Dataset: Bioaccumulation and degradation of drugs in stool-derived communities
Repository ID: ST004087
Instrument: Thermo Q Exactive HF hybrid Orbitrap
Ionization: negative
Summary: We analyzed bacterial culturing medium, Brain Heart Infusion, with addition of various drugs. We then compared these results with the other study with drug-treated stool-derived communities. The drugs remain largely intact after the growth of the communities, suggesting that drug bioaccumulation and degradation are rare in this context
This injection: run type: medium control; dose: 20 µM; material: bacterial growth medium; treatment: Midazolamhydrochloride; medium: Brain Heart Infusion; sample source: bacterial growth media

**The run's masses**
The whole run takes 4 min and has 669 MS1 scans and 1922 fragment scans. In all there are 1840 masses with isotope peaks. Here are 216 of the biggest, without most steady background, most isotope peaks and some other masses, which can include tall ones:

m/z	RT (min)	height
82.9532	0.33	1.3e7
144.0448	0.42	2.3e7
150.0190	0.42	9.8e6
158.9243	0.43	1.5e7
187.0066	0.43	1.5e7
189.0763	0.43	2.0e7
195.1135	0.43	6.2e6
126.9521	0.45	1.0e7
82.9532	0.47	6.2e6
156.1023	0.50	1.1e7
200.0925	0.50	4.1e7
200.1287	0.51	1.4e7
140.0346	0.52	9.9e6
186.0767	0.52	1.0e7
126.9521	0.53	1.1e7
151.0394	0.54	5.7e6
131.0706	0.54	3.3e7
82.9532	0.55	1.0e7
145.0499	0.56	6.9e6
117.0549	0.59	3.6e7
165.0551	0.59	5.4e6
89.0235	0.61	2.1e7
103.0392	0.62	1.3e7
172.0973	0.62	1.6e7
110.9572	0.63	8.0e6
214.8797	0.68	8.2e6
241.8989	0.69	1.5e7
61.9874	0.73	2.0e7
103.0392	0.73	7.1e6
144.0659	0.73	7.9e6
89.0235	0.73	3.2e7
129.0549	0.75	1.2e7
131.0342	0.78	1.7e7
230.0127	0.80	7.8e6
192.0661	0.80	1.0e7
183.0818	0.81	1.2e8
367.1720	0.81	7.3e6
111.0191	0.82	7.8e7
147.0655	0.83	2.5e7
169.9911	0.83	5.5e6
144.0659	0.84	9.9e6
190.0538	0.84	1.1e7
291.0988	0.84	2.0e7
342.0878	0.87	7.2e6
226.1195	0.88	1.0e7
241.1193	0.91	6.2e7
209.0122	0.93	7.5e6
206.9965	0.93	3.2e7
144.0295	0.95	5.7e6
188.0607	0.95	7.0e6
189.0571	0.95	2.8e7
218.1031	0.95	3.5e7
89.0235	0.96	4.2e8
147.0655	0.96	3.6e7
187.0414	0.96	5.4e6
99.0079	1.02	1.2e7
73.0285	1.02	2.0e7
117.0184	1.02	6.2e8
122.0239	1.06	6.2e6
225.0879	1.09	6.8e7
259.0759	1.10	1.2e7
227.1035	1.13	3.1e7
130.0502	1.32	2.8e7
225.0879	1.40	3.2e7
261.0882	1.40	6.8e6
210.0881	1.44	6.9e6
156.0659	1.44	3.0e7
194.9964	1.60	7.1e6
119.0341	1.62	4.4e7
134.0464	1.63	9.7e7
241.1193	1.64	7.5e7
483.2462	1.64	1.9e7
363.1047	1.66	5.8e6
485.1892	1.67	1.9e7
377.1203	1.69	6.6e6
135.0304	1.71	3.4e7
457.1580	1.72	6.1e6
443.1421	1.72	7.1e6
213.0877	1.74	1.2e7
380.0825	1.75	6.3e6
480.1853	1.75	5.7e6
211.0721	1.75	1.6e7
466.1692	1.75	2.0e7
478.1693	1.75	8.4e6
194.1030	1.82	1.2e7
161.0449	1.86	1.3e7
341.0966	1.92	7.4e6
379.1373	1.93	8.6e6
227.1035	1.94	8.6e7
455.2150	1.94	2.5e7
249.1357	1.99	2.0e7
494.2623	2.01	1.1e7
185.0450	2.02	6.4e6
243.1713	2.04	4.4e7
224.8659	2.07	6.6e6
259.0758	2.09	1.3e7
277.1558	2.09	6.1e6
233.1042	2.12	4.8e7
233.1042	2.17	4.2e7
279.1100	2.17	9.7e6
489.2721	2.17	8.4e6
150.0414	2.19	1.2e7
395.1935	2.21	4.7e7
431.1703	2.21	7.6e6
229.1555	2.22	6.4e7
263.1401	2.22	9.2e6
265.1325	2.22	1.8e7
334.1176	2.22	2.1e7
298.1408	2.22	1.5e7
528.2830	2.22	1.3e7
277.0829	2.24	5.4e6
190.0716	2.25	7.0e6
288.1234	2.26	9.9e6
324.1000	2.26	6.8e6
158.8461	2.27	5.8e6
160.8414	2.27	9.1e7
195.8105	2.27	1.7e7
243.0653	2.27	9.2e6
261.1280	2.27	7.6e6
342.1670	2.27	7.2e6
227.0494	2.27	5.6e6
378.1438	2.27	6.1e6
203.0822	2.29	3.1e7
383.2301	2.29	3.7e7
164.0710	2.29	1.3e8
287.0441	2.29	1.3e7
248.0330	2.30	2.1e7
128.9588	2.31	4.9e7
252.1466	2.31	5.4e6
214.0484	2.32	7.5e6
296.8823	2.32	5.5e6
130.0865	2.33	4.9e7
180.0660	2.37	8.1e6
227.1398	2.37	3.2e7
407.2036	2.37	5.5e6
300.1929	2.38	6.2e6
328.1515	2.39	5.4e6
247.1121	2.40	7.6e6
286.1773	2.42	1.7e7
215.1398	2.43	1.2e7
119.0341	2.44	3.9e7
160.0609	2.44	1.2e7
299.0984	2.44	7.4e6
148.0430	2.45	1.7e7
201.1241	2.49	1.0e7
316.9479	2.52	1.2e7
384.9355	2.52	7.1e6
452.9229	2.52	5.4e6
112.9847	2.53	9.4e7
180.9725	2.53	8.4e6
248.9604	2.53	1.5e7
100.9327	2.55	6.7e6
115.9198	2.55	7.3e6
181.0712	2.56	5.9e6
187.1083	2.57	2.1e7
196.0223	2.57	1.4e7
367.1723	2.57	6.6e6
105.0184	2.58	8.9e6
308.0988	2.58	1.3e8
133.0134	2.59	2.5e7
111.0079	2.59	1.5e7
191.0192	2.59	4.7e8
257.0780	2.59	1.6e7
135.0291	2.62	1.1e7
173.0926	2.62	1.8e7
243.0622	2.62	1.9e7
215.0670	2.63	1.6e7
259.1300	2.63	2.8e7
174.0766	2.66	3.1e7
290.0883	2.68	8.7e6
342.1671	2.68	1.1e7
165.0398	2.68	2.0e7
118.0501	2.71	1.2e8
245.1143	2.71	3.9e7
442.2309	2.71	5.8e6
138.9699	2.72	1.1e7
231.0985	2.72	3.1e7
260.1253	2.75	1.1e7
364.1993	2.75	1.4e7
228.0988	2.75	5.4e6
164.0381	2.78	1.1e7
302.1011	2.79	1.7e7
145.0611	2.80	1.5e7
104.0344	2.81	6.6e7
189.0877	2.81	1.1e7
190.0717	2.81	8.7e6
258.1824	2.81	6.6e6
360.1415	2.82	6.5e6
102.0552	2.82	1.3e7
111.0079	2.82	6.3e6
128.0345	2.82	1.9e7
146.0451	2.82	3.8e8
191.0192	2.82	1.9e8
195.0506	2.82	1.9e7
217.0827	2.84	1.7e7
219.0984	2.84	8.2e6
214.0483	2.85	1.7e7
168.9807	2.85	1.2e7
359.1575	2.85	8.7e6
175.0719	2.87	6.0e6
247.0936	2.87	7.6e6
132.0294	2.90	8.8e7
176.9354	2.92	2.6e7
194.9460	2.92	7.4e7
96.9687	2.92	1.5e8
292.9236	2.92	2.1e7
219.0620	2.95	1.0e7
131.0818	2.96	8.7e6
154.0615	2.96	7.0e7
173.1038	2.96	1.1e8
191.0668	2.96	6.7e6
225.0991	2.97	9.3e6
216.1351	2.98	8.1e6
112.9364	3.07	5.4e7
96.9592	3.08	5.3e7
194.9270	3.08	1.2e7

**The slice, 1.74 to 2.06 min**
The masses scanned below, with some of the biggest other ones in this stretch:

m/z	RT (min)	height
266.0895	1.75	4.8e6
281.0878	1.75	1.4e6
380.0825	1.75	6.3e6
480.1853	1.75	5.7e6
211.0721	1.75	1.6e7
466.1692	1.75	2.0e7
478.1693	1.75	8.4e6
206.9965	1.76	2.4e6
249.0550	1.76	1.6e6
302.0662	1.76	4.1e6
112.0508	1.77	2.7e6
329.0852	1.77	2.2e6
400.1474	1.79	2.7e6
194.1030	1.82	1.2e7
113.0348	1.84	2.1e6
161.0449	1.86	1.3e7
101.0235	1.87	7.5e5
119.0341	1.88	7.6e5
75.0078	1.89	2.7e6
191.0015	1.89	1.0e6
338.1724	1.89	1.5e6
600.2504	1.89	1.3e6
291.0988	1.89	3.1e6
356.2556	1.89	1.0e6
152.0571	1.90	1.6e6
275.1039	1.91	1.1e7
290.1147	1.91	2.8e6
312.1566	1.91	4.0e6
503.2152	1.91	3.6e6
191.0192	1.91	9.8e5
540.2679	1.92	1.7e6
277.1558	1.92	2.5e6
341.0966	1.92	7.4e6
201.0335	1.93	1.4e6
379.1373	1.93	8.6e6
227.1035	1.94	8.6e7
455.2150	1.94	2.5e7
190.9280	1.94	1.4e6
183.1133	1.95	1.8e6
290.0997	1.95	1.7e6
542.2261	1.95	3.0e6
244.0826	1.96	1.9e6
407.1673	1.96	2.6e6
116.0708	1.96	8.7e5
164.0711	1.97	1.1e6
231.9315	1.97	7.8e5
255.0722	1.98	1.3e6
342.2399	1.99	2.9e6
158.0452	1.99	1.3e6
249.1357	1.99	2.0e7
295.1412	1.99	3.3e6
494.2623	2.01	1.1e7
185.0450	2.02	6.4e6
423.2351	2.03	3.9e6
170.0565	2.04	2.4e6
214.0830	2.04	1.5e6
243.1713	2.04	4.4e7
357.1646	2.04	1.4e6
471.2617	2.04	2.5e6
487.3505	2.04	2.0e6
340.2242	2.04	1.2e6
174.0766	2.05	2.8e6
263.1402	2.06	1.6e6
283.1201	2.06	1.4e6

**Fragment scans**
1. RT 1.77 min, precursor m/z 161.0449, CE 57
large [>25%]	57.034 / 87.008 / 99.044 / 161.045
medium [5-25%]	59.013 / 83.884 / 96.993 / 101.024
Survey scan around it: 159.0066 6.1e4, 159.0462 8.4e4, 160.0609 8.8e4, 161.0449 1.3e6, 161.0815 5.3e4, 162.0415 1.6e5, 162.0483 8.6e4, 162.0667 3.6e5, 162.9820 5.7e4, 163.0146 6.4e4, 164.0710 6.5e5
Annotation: Composition C6H9O5-; not identified further.
Assigned peaks: 57.034 C3H5O-; 59.013 C2H3O2-; 87.008 C3H3O3- (C3H6O2 lost); 96.993 C4HO3-; 99.044 C5H7O2- (CH2O3 lost); 101.024 C4H5O3- (C2H4O2 lost); 161.045 C6H9O5- precursor

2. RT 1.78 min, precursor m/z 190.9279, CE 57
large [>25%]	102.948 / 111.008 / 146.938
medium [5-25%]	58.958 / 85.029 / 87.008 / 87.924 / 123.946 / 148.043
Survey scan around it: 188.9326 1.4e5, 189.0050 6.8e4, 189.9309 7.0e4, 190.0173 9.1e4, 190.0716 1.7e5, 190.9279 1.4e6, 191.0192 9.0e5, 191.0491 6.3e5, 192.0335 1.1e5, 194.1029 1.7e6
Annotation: Likely inorganic or metal-containing ion. The spectrum may be mixed.

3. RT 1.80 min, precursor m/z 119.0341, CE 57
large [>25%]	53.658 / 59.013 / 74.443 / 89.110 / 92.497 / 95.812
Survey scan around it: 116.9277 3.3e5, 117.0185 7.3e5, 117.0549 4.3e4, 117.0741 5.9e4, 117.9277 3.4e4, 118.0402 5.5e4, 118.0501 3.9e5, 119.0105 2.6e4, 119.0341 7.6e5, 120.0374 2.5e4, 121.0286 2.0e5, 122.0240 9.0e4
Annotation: Composition C4H7O4-; not identified further. This scan alone may not settle the call. Much of the strong signal is not assigned to this ion.

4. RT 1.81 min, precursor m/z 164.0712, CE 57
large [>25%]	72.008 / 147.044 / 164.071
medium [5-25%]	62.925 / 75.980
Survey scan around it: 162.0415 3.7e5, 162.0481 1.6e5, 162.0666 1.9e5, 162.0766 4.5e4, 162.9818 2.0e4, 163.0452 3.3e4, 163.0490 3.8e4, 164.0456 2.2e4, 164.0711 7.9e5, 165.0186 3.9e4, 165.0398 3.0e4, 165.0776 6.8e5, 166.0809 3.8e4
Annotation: Likely formula C9H11NO2 ([M-H]-, ion C9H10NO2-).
Assigned peaks: 72.008 C2H2NO2- (C7H8 lost); 147.044 C9H7O2- (NH3 lost); 164.071 C9H10NO2- precursor
Ranked candidates for C9H11NO2 [M-H]-: Phenylalanine, NC(Cc1ccccc1)C(=O)O: 0.41; none of these: 0.59

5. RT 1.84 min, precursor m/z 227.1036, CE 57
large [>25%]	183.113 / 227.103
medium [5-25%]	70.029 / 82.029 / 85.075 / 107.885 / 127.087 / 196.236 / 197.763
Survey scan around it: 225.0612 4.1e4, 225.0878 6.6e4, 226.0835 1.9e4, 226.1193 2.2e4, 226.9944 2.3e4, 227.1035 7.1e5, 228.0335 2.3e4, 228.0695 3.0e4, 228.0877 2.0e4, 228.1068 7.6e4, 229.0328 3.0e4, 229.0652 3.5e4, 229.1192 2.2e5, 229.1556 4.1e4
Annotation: Likely Pyroglutamylvaline, CC(C)C(NC(=O)C1CCC(=O)N1)C(=O)O or a close isomer (C10H16N2O4, [M-H]-). Likely class: Carboxylic acids and derivatives.
Assigned peaks: 70.029 C3H4NO-; 82.029 C4H4NO-; 127.087 C6H11N2O-; 183.113 C9H15N2O2- (CO2 lost); 227.103 C10H15N2O4- precursor

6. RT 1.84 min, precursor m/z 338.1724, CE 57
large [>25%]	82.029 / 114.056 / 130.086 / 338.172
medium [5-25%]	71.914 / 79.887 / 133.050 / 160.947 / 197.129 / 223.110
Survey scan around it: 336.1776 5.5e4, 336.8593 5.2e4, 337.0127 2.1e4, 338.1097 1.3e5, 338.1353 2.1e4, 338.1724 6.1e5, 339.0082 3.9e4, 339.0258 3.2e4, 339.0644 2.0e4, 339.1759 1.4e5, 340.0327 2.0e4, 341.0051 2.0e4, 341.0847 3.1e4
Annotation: Likely formula C16H25N3O5 ([M-H]-, ion C16H24N3O5-). This scan alone may not settle the call.
Assigned peaks: 82.029 C4H4NO-; 114.056 C5H8NO2-; 130.086 C6H12NO2-; 133.050 C5H9O4-; 197.129 C10H17N2O2-; 338.172 C16H24N3O5- precursor
Ranked candidates for C16H25N3O5 [M-H]-: CCC(C)C(NC(=O)C1CCCN1C(=O)C1CCC(=O)N1)C(=O)O (in silico): 0.06; CC(C)CC(NC(=O)C1CCCN1C(=O)C1CCC(=O)N1)C(=O)O (in silico): 0.04; none of these: 0.90

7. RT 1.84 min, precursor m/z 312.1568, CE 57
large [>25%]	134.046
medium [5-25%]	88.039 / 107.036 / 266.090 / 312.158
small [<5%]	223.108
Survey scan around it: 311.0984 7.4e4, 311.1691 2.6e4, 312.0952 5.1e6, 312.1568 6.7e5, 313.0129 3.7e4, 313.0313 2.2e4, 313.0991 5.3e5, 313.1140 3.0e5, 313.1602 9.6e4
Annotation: Likely formula C14H23N3O5 ([M-H]-, ion C14H22N3O5-). This scan alone may not settle the call. The spectrum may be mixed.
Assigned peaks: 88.039 C3H6NO2-; 107.036 C3H7O4-; 223.108 C11H15N2O3- (C3H7NO2 lost); 312.158 C14H22N3O5- precursor
Ranked candidates for C14H23N3O5 [M-H]-: CCC(C)C(NC(=O)C1CCC(=O)N1)C(=O)NC(C)C(=O)O (in silico): 0.09; CC(C)CC(NC(=O)C1CCC(=O)N1)C(=O)NC(C)C(=O)O (in silico): 0.04; none of these: 0.87

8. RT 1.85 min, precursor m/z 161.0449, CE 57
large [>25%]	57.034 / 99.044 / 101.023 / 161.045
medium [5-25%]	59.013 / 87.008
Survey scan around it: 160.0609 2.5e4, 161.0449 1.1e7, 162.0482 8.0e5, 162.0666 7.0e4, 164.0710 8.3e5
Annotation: Composition C6H9O5-; not identified further. Likely class: Fatty Acyls.
Assigned peaks: 57.034 C3H5O-; 59.013 C2H3O2-; 87.008 C3H3O3- (C3H6O2 lost); 99.044 C5H7O2- (CH2O3 lost); 101.023 C4H5O3- (C2H4O2 lost); 161.045 C6H9O5- precursor

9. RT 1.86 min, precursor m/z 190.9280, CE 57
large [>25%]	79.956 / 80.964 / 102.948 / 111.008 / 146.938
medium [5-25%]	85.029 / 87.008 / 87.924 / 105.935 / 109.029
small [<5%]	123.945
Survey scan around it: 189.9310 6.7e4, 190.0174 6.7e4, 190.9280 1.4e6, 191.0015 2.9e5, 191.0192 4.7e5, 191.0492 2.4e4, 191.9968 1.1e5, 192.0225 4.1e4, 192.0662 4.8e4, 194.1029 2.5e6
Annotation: Likely inorganic or metal-containing ion.

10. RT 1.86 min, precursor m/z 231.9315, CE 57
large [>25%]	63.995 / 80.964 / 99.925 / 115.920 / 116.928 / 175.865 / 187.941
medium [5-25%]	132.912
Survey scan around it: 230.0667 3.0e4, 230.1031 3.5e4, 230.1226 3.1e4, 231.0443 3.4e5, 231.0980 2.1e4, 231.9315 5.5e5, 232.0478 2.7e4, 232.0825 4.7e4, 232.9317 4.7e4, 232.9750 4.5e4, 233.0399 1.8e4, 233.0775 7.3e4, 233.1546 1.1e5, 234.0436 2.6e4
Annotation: Likely inorganic or metal-containing ion.

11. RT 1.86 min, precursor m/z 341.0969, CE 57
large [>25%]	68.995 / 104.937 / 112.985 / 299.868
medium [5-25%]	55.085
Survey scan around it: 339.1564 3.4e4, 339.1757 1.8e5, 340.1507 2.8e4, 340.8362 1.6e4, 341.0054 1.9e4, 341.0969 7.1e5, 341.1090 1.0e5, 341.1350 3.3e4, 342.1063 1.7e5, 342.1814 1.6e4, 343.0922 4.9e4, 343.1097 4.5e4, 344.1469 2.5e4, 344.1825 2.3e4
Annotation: Comes out with scan 5, and the two masses fit one molecule, C10H16N2O4, as [M-H]- there and [M+CF3COO]- here. [M+CF3COO]- of C10H16N2O4; a weak lead is Pyroglutamylvaline, CC(C)C(NC(=O)C1CCC(=O)N1)C(=O)O or something close to it. Likely class: Carboxylic acids and derivatives. This ion alone may not settle the call.
Assigned peaks: 68.995 CF3-; 112.985 C2F3O2-

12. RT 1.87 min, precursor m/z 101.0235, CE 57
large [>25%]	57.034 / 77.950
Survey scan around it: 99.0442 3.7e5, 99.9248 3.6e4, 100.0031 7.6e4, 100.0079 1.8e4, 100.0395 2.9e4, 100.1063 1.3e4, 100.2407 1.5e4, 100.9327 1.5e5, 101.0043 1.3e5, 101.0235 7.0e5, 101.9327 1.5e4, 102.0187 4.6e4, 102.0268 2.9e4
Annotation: Composition C4H5O3-; not identified further. This scan alone may not settle the call.
Assigned peaks: 57.034 C3H5O- (CO2 lost)

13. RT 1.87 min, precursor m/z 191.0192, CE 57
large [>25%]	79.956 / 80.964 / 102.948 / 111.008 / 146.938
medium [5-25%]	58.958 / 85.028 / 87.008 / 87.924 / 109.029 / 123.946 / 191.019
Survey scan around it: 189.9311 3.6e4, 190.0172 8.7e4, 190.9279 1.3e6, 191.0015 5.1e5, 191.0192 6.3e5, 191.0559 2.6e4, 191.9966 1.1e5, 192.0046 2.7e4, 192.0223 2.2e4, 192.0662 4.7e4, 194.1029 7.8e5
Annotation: Composition C6H7O7-; not identified further. Much of the strong signal is not assigned to this ion. The spectrum may be mixed.

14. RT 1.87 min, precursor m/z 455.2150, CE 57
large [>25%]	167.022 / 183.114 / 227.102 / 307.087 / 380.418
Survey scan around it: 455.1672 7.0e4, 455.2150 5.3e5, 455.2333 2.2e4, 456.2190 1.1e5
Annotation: Elutes with scan 5, and the two masses fit one molecule, C10H16N2O4, as [M-H]- there and [2M-H]- here. So this ion is probably C20H31N4O8-.
Assigned peaks: 183.114 C9H15N2O2-; 227.102 C10H15N2O4-; 307.087 C9H15N4O8-

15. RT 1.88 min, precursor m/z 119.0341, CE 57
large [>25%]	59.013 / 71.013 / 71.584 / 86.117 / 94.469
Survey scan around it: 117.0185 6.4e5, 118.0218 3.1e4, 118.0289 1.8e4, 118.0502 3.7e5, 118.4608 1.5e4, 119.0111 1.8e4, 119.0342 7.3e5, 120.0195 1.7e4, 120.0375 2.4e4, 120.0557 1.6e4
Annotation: Ion formula probably C4H7O4-.
Assigned peaks: 59.013 C2H3O2- (C2H4O2 lost); 71.013 C3H3O2- (CH4O2 lost)

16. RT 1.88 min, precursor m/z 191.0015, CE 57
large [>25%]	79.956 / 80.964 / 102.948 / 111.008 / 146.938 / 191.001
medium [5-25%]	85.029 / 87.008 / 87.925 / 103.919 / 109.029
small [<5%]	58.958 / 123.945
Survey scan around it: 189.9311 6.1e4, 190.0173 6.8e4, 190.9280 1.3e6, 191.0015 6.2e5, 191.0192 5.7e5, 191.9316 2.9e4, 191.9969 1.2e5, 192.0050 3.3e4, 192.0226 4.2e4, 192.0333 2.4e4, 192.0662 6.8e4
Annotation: Ion formula probably C6H7O5S-. The spectrum may be mixed.
Assigned peaks: 80.964 HO3S-; 85.029 C4H5O2-; 87.008 C3H3O3-; 109.029 C6H5O2- (H2O3S lost); 111.008 C5H3O3- (CH4O2S lost); 191.001 C6H7O5S- precursor

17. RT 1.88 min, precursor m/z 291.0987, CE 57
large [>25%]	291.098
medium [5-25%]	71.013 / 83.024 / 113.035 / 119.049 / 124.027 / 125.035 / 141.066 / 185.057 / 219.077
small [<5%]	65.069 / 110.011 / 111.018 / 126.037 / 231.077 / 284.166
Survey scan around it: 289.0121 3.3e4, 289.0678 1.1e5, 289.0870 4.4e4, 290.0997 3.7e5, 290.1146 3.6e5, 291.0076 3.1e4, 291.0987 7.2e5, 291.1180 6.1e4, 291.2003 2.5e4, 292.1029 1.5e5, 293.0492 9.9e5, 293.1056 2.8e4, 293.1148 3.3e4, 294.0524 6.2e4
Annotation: Composition C14H15N2O5-; not identified further. Likely class: Carboxylic acids and derivatives.
Assigned peaks: 71.013 C3H3O2-; 83.024 C3H3N2O-; 111.018 C4H3N2O2-; 113.035 C4H5N2O2-; 119.049 C8H7O-; 125.035 C5H5N2O2-; 141.066 C6H9N2O2-; 185.057 C7H9N2O4-; 219.077 C11H11N2O3- (C3H4O2 lost); 231.077 C12H11N2O3- (C2H4O2 lost); 291.098 C14H15N2O5- precursor

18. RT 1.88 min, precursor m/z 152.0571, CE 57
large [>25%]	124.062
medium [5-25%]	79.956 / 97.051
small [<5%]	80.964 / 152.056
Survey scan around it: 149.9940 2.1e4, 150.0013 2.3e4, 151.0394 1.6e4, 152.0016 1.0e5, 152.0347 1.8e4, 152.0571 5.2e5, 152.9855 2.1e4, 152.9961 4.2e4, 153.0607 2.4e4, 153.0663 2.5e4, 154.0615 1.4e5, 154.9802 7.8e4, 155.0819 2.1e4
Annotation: Ion formula probably C5H6N5O-.

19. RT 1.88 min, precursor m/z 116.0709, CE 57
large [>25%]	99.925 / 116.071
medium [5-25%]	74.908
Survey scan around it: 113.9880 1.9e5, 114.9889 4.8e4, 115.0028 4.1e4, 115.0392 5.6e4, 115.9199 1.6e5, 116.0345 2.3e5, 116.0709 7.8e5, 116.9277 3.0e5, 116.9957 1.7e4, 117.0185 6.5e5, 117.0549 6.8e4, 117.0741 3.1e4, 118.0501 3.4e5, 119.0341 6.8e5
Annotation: Ion formula probably C5H10NO2-. This scan alone may not settle the call.

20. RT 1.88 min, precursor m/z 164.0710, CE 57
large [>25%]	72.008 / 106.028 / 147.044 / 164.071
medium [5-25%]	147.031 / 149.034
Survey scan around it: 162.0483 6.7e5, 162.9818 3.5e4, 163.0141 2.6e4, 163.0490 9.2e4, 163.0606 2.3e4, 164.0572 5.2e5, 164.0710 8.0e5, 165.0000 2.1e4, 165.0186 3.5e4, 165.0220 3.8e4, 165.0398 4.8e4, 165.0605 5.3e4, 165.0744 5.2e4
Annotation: [M-H]- of C9H11NO2: Phenylalanine, NC(Cc1ccccc1)C(=O)O. Likely class: Carboxylic acids and derivatives.
Assigned peaks: 72.008 C2H2NO2- (C7H8 lost); 106.028 C6H4NO- (C3H6O lost); 147.044 C9H7O2- (NH3 lost); 164.071 C9H10NO2- precursor
Ranked candidates for C9H11NO2 [M-H]-: Phenylalanine, NC(Cc1ccccc1)C(=O)O: 0.97; none of these: 0.03

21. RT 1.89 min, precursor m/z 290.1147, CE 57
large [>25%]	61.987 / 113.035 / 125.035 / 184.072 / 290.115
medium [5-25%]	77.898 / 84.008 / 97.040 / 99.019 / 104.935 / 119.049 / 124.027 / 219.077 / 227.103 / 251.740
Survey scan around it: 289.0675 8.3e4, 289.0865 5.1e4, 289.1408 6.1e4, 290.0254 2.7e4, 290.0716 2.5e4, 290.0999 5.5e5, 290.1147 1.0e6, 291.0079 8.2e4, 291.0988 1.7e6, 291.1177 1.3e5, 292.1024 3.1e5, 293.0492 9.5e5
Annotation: Composition C14H16N3O4-; not identified further. Likely class: Carboxylic acids and derivatives.
Assigned peaks: 84.008 C3H2NO2-; 97.040 C4H5N2O-; 99.019 C3H3N2O2-; 113.035 C4H5N2O2-; 119.049 C8H7O-; 125.035 C5H5N2O2-; 184.072 C7H10N3O3-; 219.077 C11H11N2O3- (C3H5NO lost); 290.115 C14H16N3O4- precursor

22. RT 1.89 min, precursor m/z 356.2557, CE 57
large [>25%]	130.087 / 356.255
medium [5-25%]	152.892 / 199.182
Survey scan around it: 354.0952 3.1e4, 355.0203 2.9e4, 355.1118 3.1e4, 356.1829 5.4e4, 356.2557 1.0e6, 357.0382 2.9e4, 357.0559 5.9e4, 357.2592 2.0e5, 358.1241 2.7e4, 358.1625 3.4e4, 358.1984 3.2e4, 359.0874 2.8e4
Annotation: [M-H]- of C18H35N3O4; a weak lead is Ile-Ile-Leu, CCC(C)C(N)C(=O)NC(C(=O)NC(CC(C)C)C(=O)O)C(C)CC or something close to it. This scan alone may not settle the call.
Assigned peaks: 130.087 C6H12NO2-; 356.255 C18H34N3O4- precursor

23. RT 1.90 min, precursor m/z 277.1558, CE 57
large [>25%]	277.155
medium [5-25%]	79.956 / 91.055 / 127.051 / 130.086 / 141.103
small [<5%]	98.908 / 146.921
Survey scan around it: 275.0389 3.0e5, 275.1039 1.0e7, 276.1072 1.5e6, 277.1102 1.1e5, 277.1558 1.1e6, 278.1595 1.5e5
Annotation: [M-H]- of C15H22N2O3; a weak lead is H-Phe-Leu-OH, CC(C)CC(NC(=O)C(N)Cc1ccccc1)C(=O)O or something close to it. Likely class: Carboxylic acids and derivatives.
Assigned peaks: 91.055 C7H7-; 127.051 C5H7N2O2-; 130.086 C6H12NO2-; 141.103 C7H13N2O-; 277.155 C15H21N2O3- precursor
Ranked candidates for C15H22N2O3 [M-H]-: H-Phe-Leu-OH, CC(C)CC(NC(=O)C(N)Cc1ccccc1)C(=O)O: 0.14; Phenylalanylisoleucine, CCC(C)C(NC(=O)C(N)Cc1ccccc1)C(=O)O: 0.13; none of these: 0.73

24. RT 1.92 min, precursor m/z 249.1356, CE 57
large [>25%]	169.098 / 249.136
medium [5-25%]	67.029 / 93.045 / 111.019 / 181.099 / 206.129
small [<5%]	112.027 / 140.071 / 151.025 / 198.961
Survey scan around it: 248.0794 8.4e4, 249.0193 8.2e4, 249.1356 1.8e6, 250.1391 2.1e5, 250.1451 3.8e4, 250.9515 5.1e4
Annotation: [M-H]- of C12H18N4O2; a weak lead is Cyclo(histidyl-leucyl), CC(C)CC1NC(=O)C(Cc2cnc[nH]2)NC1=O or something close to it. Likely class: Carboxylic acids and derivatives.
Assigned peaks: 67.029 C3H3N2-; 93.045 C5H5N2-; 111.019 C4H3N2O2-; 140.071 C7H10NO2-; 151.025 C5H3N4O2- (C7H14 lost); 169.098 C8H13N2O2- (C4H4N2 lost); 206.129 C11H16N3O- (HNCO lost); 249.136 C12H17N4O2- precursor

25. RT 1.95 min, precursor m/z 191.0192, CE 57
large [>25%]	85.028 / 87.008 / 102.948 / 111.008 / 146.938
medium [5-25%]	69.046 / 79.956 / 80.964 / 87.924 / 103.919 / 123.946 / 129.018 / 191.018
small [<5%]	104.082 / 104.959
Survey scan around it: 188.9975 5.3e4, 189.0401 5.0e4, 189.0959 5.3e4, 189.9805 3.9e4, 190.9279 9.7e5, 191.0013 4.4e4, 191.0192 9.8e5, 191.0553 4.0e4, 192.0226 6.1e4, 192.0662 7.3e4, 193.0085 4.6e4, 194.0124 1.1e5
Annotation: Likely Citric acid, O=C(O)CC(O)(CC(=O)O)C(=O)O (C6H8O7, [M-H]-). Much of the strong signal is not assigned to this ion. The spectrum may be mixed.

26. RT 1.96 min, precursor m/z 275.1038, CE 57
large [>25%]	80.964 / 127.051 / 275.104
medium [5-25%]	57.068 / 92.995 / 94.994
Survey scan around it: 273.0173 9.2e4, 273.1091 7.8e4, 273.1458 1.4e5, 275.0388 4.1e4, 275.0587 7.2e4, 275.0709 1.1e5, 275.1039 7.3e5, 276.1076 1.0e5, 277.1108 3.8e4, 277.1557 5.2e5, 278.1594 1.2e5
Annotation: Ion formula probably C14H15N2O4-. This scan alone may not settle the call.
Assigned peaks: 127.051 C5H7N2O2-; 275.104 C14H15N2O4- precursor

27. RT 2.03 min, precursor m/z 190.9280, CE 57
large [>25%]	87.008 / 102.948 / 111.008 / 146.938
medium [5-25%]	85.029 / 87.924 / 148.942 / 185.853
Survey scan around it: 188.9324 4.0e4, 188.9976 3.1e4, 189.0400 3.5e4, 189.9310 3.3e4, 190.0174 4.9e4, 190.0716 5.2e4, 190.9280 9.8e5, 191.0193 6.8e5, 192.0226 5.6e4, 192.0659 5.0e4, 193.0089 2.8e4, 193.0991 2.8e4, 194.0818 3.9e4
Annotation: Likely inorganic or metal-containing ion.

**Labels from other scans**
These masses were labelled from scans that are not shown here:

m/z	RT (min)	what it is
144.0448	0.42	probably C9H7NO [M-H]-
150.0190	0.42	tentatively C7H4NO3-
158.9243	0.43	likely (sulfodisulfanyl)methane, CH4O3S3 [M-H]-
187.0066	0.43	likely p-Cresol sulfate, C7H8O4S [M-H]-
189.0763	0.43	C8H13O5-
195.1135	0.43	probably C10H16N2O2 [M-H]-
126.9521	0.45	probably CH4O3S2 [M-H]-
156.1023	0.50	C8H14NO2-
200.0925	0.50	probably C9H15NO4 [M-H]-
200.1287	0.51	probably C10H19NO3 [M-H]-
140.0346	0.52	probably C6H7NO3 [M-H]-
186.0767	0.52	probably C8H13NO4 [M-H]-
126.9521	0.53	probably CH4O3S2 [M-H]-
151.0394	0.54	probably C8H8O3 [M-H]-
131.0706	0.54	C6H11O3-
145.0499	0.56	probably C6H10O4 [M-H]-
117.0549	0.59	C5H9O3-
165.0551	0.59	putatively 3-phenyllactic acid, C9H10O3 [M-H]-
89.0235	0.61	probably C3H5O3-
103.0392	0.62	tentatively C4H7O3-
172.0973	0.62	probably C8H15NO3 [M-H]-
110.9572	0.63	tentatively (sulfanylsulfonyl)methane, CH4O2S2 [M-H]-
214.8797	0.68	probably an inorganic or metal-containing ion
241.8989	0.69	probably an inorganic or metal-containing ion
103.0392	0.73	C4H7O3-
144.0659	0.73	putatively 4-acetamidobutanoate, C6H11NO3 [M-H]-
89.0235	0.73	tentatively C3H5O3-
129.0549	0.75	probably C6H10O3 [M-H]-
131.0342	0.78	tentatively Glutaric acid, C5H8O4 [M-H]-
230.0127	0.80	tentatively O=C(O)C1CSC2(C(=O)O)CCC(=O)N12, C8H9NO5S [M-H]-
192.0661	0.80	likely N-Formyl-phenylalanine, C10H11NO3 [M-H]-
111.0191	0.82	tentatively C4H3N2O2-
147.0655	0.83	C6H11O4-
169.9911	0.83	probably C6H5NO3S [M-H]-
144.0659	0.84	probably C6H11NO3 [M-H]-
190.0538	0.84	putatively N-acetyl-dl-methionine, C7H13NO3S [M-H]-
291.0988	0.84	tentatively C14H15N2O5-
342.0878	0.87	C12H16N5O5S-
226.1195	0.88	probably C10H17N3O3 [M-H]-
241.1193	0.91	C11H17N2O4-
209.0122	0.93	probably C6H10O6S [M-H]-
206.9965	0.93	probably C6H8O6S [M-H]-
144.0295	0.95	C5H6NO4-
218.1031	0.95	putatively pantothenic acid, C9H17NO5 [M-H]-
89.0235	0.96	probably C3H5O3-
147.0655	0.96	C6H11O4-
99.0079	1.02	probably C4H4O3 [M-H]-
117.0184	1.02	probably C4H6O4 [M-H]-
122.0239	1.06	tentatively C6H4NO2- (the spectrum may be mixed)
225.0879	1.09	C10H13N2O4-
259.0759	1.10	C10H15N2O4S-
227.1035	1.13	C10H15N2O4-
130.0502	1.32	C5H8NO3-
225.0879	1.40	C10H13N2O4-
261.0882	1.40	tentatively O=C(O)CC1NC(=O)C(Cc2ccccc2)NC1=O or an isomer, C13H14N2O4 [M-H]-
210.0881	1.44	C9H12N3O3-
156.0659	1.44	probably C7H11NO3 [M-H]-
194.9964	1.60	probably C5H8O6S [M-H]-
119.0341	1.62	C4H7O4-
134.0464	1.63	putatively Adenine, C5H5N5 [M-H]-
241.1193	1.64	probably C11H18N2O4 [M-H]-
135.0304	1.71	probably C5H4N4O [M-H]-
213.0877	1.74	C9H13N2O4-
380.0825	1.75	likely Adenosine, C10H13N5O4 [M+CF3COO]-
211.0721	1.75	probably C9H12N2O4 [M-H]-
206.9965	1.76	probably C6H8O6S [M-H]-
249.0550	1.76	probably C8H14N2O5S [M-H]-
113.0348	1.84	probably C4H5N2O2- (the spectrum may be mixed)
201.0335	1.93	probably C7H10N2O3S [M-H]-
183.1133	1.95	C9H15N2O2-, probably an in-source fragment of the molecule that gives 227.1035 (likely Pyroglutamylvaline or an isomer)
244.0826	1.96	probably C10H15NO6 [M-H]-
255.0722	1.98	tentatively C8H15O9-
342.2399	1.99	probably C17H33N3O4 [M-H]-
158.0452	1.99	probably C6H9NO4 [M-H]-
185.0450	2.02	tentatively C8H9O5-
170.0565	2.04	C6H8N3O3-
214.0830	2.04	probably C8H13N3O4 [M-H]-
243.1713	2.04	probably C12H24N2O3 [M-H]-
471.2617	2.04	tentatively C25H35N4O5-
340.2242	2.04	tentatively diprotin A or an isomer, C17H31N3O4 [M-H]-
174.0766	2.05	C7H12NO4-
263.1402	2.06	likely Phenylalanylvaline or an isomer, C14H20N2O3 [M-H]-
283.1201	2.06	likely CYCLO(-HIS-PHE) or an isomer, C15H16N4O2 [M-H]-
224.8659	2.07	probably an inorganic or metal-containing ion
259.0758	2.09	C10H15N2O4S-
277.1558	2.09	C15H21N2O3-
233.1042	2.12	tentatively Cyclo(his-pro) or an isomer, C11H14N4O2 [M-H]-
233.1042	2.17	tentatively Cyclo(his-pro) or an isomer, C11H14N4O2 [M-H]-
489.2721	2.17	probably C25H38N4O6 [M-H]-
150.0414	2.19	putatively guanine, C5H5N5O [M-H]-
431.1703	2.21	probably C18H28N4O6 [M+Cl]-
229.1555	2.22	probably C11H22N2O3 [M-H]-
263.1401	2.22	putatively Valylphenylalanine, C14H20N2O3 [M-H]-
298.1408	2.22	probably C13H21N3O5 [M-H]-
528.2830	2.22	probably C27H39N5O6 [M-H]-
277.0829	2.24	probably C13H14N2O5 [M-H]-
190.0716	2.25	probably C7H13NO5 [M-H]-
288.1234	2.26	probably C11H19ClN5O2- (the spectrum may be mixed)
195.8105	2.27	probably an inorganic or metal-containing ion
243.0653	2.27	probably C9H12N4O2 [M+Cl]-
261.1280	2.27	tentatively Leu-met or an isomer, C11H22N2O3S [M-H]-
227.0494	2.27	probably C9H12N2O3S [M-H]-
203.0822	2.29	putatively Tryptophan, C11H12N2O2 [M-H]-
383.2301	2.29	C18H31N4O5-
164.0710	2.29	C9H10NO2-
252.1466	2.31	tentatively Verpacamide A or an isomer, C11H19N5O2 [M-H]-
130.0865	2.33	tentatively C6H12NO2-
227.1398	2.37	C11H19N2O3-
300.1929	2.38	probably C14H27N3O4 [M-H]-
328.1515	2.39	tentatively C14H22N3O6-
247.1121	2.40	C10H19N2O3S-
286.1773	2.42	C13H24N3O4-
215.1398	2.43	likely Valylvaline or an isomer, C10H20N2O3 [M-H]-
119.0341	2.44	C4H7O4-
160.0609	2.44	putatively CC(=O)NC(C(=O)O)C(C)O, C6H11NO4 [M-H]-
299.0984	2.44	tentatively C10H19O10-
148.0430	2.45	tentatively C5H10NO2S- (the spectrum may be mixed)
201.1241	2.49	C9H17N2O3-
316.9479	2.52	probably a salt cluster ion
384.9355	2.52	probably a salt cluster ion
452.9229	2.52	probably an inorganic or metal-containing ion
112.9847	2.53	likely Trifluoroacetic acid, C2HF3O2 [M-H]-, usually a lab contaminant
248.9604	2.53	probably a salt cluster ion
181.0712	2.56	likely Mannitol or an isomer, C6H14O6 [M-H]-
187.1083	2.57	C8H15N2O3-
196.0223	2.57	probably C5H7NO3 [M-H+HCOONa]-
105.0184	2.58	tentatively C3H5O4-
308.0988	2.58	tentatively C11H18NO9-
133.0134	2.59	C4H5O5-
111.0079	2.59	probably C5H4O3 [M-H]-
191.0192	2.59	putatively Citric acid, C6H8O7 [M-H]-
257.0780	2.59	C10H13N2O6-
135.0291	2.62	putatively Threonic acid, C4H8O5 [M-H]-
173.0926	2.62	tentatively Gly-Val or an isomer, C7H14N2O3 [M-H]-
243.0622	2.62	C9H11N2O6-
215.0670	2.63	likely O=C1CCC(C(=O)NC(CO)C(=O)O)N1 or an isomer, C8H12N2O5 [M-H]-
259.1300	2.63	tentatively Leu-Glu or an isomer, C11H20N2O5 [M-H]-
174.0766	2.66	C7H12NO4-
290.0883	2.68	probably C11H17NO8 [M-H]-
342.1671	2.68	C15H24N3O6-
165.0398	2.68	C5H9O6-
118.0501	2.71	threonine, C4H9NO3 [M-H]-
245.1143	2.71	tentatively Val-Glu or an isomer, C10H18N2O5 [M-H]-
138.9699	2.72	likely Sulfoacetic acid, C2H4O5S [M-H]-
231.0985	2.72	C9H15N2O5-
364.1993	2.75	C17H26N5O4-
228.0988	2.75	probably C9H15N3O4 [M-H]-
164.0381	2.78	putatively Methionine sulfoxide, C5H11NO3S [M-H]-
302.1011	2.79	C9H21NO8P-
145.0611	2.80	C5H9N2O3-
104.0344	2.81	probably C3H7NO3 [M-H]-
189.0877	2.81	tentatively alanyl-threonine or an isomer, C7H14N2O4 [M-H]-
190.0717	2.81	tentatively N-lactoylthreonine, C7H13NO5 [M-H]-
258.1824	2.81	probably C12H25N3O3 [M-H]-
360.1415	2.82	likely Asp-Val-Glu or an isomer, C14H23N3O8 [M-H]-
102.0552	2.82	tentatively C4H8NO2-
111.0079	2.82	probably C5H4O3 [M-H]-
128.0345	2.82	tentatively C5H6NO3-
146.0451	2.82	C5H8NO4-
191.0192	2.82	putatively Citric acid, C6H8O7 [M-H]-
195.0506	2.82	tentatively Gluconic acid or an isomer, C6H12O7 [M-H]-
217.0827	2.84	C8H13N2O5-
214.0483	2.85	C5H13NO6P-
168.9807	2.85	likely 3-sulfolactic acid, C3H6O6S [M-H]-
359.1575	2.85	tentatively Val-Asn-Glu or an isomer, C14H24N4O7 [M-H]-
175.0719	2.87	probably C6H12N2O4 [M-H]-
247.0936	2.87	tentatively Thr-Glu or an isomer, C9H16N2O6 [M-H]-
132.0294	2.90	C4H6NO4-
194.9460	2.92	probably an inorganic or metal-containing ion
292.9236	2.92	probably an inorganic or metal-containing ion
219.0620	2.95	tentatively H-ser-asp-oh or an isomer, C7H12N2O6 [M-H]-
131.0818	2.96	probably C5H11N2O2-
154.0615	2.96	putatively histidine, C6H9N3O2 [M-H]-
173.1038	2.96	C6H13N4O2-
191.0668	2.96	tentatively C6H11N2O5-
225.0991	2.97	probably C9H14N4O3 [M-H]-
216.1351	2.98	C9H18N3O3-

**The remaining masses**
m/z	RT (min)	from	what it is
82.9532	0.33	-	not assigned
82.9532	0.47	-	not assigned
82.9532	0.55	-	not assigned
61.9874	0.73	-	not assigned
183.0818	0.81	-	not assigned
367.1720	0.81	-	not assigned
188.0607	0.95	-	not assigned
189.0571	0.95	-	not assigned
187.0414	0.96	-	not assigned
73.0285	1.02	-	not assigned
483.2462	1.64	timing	probably [2M-H]- of the molecule that gives 241.1193 (C11H18N2O4)
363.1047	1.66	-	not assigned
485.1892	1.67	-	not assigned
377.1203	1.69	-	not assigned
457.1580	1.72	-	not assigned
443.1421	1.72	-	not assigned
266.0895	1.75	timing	probably [M-H]- of the molecule that gives 380.0825 (likely Adenosine)
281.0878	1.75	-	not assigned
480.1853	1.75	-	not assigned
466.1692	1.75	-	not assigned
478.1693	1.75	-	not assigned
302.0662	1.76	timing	probably [M+Cl]- of the molecule that gives 380.0825 (likely Adenosine)
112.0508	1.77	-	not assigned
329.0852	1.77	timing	probably [M+NO3]- of the molecule that gives 380.0825 (likely Adenosine)
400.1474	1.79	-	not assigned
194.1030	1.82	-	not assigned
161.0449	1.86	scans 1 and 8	C6H9O5-
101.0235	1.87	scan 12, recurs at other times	probably C4H5O3- (perhaps background, or a peak's tail)
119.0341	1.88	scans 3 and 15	probably C4H7O4- (the spectrum may be mixed)
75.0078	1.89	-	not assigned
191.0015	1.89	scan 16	tentatively C6H7O5S- (the spectrum may be mixed)
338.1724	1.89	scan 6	probably C16H25N3O5 [M-H]-
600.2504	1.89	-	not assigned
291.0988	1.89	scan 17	C14H15N2O5-
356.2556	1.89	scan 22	tentatively Ile-Ile-Leu or an isomer, C18H35N3O4 [M-H]-
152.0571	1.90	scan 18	tentatively C5H6N5O-
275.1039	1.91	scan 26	tentatively C14H15N2O4-
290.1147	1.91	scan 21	C14H16N3O4-
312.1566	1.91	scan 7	probably C14H23N3O5 [M-H]- (the spectrum may be mixed)
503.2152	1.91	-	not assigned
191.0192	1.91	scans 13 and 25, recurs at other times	likely Citric acid, C6H8O7 [M-H]- (the spectrum may be mixed) (perhaps background, or a peak's tail)
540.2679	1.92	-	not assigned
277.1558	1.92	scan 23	tentatively H-Phe-Leu-OH or an isomer, C15H22N2O3 [M-H]-
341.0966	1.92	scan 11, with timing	probably [M+CF3COO]- of the molecule that gives 227.1035 (likely Pyroglutamylvaline or an isomer)
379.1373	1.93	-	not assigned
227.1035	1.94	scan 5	likely Pyroglutamylvaline or an isomer, C10H16N2O4 [M-H]-
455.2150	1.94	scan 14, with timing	probably [2M-H]- of the molecule that gives 227.1035 (likely Pyroglutamylvaline or an isomer)
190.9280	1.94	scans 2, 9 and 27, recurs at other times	probably an inorganic or metal-containing ion (perhaps background, or a peak's tail)
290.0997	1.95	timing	probably [M+NO3]- of the molecule that gives 227.1035 (likely Pyroglutamylvaline or an isomer)
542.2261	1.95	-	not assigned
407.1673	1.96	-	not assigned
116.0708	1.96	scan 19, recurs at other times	tentatively C5H10NO2- (perhaps background, or a peak's tail)
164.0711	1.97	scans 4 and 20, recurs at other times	Phenylalanine, C9H11NO2 [M-H]- (perhaps background, or a peak's tail)
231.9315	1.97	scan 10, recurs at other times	probably an inorganic or metal-containing ion (perhaps background, or a peak's tail)
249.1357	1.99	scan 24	tentatively Cyclo(histidyl-leucyl) or an isomer, C12H18N4O2 [M-H]-
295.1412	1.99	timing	probably [M+HCOO]- of the molecule that gives 249.1357 (tentatively Cyclo(histidyl-leucyl) or an isomer)
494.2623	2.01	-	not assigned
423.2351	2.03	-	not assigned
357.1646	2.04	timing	probably [M+CF3COO]- of the molecule that gives 243.1713 (C12H24N2O3)
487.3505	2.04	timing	probably [2M-H]- of the molecule that gives 243.1713 (C12H24N2O3)
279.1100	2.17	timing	probably [M+HCOO]- of the molecule that gives 233.1042 (tentatively Cyclo(his-pro) or an isomer)
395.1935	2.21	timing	probably [M-H]- of the molecule that gives 431.1703 (C18H28N4O6)
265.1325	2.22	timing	probably [M+Cl]- of the molecule that gives 229.1555 (C11H22N2O3)
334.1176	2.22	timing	probably [M+Cl]- of the molecule that gives 298.1408 (C13H21N3O5)
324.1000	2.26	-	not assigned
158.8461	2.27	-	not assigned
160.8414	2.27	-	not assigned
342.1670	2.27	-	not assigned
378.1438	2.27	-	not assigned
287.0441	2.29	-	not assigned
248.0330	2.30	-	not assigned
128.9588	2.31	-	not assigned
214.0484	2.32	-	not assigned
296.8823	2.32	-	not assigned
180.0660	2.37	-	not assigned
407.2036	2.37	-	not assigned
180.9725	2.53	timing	probably [M-H+HCOONa]- of the molecule that gives 112.9847 (likely Trifluoroacetic acid), usually a lab contaminant
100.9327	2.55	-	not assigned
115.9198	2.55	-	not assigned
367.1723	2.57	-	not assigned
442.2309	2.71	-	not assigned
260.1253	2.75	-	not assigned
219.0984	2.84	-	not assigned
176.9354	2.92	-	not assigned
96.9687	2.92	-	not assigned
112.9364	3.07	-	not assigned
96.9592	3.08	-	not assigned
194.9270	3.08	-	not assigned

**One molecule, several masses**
- At 1.64 min, 2 masses probably come from one molecule, C11H18N2O4: 241.1193 [M-H]- and 483.2462 [2M-H]-.
- At 1.75 min, 4 masses probably come from one molecule, likely Adenosine (C10H13N5O4): 380.0825 [M+CF3COO]-, 266.0895 [M-H]-, 302.0662 [M+Cl]- and 329.0852 [M+NO3]-.
- At 1.94 min, 5 masses probably come from one molecule, likely Pyroglutamylvaline or an isomer (C10H16N2O4): 227.1035 [M-H]-, 290.0997 [M+NO3]-, 341.0966 [M+CF3COO]-, 455.2150 [2M-H]- and 183.1133 fragment.
- At 1.99 min, 2 masses probably come from one molecule, tentatively Cyclo(histidyl-leucyl) or an isomer (C12H18N4O2): 249.1357 [M-H]- and 295.1412 [M+HCOO]-.
- At 2.04 min, 3 masses probably come from one molecule, C12H24N2O3: 243.1713 [M-H]-, 357.1646 [M+CF3COO]- and 487.3505 [2M-H]-.
- At 2.17 min, 2 masses probably come from one molecule, tentatively Cyclo(his-pro) or an isomer (C11H14N4O2): 233.1042 [M-H]- and 279.1100 [M+HCOO]-.
- At 2.21 min, 2 masses probably come from one molecule, C18H28N4O6: 431.1703 [M+Cl]- and 395.1935 [M-H]-.
- At 2.22 min, 2 masses probably come from one molecule, C11H22N2O3: 229.1555 [M-H]- and 265.1325 [M+Cl]-.
- At 2.22 min, 2 masses probably come from one molecule, C13H21N3O5: 298.1408 [M-H]- and 334.1176 [M+Cl]-.
- At 2.53 min, 2 masses probably come from one molecule, likely Trifluoroacetic acid (C2HF3O2), usually a lab contaminant: 112.9847 [M-H]- and 180.9725 [M-H+HCOONa]-.